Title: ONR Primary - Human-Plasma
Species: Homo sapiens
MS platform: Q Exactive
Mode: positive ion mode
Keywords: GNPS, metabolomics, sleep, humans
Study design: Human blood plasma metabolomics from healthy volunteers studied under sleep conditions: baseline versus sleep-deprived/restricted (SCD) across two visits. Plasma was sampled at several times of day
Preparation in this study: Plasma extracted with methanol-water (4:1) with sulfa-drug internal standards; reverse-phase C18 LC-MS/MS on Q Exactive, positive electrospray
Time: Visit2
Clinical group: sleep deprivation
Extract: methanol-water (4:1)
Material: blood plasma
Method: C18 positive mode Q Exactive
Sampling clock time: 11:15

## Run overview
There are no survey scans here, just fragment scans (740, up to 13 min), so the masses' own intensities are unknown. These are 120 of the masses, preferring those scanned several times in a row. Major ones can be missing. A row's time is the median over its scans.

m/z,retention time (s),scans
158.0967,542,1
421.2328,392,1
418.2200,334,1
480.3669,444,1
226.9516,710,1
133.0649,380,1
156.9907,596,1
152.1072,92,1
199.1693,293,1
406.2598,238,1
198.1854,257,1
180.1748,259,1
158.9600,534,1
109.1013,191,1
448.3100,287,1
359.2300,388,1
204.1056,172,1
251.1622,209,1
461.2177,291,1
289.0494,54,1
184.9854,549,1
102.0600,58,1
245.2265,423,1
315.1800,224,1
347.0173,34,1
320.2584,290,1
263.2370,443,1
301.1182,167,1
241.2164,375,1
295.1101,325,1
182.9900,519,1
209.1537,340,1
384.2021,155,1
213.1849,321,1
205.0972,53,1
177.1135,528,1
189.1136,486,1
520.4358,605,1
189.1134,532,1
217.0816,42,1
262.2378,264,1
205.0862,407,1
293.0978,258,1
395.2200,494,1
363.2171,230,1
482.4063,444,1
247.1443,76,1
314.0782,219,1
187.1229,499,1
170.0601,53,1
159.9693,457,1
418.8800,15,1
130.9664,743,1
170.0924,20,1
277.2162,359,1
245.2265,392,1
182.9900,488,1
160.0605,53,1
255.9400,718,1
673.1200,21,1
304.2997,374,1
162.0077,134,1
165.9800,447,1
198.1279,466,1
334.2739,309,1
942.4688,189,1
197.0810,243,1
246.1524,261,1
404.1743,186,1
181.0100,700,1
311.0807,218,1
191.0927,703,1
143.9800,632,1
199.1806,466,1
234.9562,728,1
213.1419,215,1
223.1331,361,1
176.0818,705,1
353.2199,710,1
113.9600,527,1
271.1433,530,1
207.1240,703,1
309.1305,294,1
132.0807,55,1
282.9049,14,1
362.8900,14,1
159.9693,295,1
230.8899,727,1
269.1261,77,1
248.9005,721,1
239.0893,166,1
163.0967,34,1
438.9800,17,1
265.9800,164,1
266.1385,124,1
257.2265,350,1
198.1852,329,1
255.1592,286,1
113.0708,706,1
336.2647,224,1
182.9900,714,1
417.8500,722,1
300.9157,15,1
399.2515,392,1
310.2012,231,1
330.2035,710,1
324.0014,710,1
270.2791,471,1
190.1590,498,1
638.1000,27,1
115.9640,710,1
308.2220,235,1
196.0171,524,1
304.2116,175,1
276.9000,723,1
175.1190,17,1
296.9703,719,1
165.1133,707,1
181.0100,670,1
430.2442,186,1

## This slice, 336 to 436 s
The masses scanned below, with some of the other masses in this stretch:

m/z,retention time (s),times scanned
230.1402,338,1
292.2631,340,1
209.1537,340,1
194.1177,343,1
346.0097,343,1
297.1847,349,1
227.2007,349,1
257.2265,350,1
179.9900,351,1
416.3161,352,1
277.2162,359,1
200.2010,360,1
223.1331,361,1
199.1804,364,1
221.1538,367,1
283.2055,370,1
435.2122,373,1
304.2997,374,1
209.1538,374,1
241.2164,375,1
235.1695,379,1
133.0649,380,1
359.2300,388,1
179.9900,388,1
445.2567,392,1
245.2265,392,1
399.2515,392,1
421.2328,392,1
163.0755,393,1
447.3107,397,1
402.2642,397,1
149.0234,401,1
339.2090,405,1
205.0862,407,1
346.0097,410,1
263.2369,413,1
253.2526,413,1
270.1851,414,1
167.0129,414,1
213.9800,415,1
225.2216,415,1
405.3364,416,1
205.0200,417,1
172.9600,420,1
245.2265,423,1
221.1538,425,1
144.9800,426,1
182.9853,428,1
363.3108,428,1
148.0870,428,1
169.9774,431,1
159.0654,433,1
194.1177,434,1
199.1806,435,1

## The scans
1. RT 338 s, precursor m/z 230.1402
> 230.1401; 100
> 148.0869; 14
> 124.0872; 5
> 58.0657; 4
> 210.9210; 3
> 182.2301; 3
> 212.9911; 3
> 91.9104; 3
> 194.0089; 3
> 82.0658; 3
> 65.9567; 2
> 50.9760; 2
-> Best ion formula, uncertain: C12H16N5+. (p = 0.50).
Peak assignments:
230.1401 = precursor
148.0869 = C8H10N3+ (C4H6N2 lost)
124.0872 = C6H10N3+
82.0658 = C5H8N+
58.0657 = C3H8N+

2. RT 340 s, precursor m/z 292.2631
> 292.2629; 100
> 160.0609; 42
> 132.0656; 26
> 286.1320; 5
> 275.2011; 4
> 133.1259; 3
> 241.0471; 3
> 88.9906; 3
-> No confident match or formula.

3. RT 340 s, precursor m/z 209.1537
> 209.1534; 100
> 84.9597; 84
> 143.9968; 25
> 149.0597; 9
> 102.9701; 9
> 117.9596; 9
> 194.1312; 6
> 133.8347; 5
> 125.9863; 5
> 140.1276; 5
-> Best ion formula, uncertain: C13H21O2+. A better scan would help confirm this. Much of the strong signal is not assigned to this ion.

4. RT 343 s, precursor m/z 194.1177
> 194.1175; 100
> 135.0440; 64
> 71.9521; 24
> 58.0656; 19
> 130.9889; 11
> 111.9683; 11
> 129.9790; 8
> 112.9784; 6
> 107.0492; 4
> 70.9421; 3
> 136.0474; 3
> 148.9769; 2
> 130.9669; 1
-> C11H16NO2+; most likely C11H16NO2 as [M]+. No structure assigned. (p = 0.81).
Peak assignments:
194.1175 = precursor
135.0440 = C8H7O2+ (C3H9N lost)
107.0492 = C7H7O+ (C4H9NO lost)
58.0656 = C3H8N+
Ranked candidates for C11H16NO2 [M]+:
0.48 (4-carboxyphenyl)methyl-trimethylazanium, C[N+](C)(C)Cc1ccc(C(=O)O)cc1
0.03 (3-carboxyphenyl)methyl-trimethylazanium, C[N+](C)(C)Cc1cccc(C(=O)O)c1
0.49 none of these

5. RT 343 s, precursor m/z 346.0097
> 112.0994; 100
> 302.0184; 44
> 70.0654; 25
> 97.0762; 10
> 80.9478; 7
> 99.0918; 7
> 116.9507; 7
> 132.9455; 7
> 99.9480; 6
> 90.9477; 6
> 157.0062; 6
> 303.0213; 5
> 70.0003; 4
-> By mass alone: 99.0918 C5H11N2+, 97.0762 C5H9N2+, 70.0654 C4H8N+.

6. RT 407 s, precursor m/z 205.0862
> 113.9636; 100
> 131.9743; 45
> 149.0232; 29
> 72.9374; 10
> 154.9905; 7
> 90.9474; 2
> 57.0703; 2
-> Ion formula C12H13O3+; adduct and structure open. A better scan would help confirm this. Much of the strong signal is not assigned to this ion.

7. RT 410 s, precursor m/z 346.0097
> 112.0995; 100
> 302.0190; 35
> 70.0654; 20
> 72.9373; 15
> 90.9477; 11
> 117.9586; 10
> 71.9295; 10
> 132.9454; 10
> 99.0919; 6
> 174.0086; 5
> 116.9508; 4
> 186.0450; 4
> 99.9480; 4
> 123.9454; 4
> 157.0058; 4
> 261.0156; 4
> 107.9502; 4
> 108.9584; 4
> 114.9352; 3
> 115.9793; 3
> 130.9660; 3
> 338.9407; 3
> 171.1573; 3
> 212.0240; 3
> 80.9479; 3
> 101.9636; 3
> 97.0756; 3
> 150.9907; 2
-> Likely iron adduct ion: FeC10H14N2O8+. (p = 0.67)

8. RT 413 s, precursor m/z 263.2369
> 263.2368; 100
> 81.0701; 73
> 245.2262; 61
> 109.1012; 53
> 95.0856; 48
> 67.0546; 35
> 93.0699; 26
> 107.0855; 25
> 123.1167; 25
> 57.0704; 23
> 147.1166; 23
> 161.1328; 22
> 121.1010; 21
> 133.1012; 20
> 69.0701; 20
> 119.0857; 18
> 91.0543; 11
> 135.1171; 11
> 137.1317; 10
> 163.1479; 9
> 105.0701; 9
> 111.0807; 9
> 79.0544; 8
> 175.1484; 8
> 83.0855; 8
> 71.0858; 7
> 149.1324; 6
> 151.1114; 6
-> Ion formula C18H31O+; adduct and structure open. (p = 1.00). Likely class: Fatty Acyls.
Peak assignments:
263.2368 = precursor
245.2262 = C18H29+ (H2O lost)
175.1484 = C13H19+ (C5H12O lost)
163.1479 = C12H19+
161.1328 = C12H17+
151.1114 = C10H15O+
149.1324 = C11H17+
147.1166 = C11H15+
137.1317 = C10H17+
135.1171 = C10H15+
133.1012 = C10H13+
123.1167 = C9H15+
121.1010 = C9H13+
119.0857 = C9H11+
111.0807 = C7H11O+
109.1012 = C8H13+
107.0855 = C8H11+
105.0701 = C8H9+
95.0856 = C7H11+
93.0699 = C7H9+
91.0543 = C7H7+
83.0855 = C6H11+
81.0701 = C6H9+
79.0544 = C6H7+
71.0858 = C5H11+
69.0701 = C5H9+
67.0546 = C5H7+
57.0704 = C4H9+

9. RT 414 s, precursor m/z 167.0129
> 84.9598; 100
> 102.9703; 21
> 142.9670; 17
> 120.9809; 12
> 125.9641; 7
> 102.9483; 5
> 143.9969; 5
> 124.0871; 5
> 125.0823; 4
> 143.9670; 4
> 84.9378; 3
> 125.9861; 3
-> Reads as inorganic or metal-containing ion. (p = 0.80)

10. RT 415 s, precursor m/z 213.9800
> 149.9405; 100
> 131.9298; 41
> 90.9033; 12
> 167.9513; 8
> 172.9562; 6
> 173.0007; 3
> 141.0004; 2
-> Reads as inorganic or metal-containing ion. (p = 0.80)

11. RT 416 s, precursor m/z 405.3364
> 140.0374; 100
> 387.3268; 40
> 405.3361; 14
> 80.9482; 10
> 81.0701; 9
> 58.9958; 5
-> Mass differences fit H2O to 387.3268. By mass alone: 81.0701 C6H9+.

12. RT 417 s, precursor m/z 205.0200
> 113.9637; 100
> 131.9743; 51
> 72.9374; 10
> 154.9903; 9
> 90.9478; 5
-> Reads as inorganic or metal-containing ion. (p = 0.80)

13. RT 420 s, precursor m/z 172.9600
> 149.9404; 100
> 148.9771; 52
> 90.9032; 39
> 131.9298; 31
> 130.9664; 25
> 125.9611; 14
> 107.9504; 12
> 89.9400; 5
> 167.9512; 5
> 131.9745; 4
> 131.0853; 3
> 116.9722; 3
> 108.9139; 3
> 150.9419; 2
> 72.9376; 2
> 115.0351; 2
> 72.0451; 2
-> Reads as inorganic or metal-containing ion. (p = 0.80)

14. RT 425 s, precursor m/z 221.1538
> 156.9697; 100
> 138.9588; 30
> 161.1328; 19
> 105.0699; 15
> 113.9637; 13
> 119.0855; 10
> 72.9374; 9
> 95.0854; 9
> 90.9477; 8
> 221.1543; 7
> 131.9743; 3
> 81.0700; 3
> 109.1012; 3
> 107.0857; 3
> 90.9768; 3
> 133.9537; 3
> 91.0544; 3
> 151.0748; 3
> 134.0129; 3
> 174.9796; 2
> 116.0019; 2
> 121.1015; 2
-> Best ion formula, uncertain: C14H21O2+. Much of the strong signal is not assigned to this ion.

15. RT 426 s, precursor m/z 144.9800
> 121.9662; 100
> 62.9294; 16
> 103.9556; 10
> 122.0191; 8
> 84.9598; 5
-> Reads as inorganic or metal-containing ion. (p = 0.80)

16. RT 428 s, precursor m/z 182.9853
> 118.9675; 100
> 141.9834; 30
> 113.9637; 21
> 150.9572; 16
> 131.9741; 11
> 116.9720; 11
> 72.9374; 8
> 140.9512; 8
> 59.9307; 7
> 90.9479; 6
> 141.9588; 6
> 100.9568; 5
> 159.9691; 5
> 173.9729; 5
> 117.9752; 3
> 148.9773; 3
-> Reads as inorganic or metal-containing ion. (p = 0.80)

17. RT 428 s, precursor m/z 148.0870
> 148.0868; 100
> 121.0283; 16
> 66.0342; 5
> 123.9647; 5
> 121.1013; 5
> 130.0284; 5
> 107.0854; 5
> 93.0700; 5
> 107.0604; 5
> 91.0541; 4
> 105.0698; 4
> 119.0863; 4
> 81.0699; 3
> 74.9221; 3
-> Best ion formula, uncertain: C8H10N3+.

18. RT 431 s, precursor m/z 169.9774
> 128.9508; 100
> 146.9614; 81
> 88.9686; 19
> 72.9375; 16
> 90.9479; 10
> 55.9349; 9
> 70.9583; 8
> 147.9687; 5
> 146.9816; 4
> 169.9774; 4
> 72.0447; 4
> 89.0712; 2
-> Reads as inorganic or metal-containing ion. (p = 0.80)

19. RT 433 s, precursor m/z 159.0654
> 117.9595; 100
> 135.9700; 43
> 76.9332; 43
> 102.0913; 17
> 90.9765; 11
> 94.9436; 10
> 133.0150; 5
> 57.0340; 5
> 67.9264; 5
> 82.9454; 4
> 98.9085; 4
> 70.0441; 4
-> Reads as inorganic or metal-containing ion. (p = 0.80)

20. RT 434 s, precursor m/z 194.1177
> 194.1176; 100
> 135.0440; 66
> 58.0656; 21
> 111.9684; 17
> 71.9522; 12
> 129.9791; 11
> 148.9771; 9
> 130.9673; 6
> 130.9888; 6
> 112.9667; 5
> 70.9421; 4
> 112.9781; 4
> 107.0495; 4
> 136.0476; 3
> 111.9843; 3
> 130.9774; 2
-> Tentatively (4-carboxyphenyl)methyl-trimethylazanium, C[N+](C)(C)Cc1ccc(C(=O)O)cc1 (C11H16NO2, [M]+). (p = 0.53).
Peak assignments:
194.1176 = precursor
135.0440 = C8H7O2+ (C3H9N lost)
107.0495 = C7H7O+ (C4H9NO lost)
58.0656 = C3H8N+
Ranked candidates for C11H16NO2 [M]+:
0.53 (4-carboxyphenyl)methyl-trimethylazanium, C[N+](C)(C)Cc1ccc(C(=O)O)cc1
0.47 none of these

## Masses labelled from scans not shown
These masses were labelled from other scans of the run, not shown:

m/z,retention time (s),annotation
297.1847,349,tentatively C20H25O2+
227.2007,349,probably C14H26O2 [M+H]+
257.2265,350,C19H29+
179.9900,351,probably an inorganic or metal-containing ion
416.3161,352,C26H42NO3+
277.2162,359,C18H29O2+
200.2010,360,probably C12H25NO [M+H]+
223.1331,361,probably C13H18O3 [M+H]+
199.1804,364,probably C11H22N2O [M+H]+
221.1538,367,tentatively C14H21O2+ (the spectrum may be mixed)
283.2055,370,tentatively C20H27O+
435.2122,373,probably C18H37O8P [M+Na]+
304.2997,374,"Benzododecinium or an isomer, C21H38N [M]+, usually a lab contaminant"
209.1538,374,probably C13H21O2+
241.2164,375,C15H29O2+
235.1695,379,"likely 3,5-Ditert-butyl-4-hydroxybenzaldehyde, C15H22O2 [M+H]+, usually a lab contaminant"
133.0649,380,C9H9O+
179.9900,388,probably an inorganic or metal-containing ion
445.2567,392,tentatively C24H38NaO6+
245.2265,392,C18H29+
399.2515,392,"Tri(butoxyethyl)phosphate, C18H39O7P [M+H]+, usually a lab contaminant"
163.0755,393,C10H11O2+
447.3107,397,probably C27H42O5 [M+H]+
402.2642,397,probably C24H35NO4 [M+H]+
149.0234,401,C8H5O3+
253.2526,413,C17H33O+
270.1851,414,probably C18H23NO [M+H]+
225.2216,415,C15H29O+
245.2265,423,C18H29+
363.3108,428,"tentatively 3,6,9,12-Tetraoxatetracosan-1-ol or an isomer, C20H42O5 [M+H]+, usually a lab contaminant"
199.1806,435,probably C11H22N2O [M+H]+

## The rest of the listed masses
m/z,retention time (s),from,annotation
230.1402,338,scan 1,tentatively C12H16N5+
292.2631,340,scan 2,unassigned
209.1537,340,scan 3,tentatively C13H21O2+ (the spectrum may be mixed)
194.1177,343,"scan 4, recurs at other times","probably C11H16NO2 [M]+ (perhaps background, or a peak's tail)"
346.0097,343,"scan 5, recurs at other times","unassigned (perhaps background, or a peak's tail)"
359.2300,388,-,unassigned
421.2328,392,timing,"probably [M+Na]+ of the molecule that gives 399.2515 (Tri(butoxyethyl)phosphate), usually a lab contaminant"
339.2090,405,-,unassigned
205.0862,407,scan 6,probably C12H13O3+ (the spectrum may be mixed)
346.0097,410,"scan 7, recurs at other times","probably an iron adduct ion (perhaps background, or a peak's tail)"
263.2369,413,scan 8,C18H31O+
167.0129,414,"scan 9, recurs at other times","probably an inorganic or metal-containing ion (perhaps background, or a peak's tail)"
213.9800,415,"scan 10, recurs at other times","probably an inorganic or metal-containing ion (perhaps background, or a peak's tail)"
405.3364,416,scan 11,unassigned
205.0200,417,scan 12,probably an inorganic or metal-containing ion
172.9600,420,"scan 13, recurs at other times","probably an inorganic or metal-containing ion (perhaps background, or a peak's tail)"
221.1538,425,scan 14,tentatively C14H21O2+ (the spectrum may be mixed)
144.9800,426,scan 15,probably an inorganic or metal-containing ion
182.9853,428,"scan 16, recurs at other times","probably an inorganic or metal-containing ion (perhaps background, or a peak's tail)"
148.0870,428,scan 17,tentatively C8H10N3+
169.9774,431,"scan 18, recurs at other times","probably an inorganic or metal-containing ion (perhaps background, or a peak's tail)"
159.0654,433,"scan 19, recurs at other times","probably an inorganic or metal-containing ion (perhaps background, or a peak's tail)"
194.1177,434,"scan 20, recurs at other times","tentatively (4-carboxyphenyl)methyl-trimethylazanium, C11H16NO2 [M]+, usually a lab contaminant (perhaps background, or a peak's tail)"

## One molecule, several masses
- At 392 s, 2 masses probably come from one molecule, Tri(butoxyethyl)phosphate (C18H39O7P), usually a lab contaminant: 399.2515 [M+H]+ and 421.2328 [M+Na]+.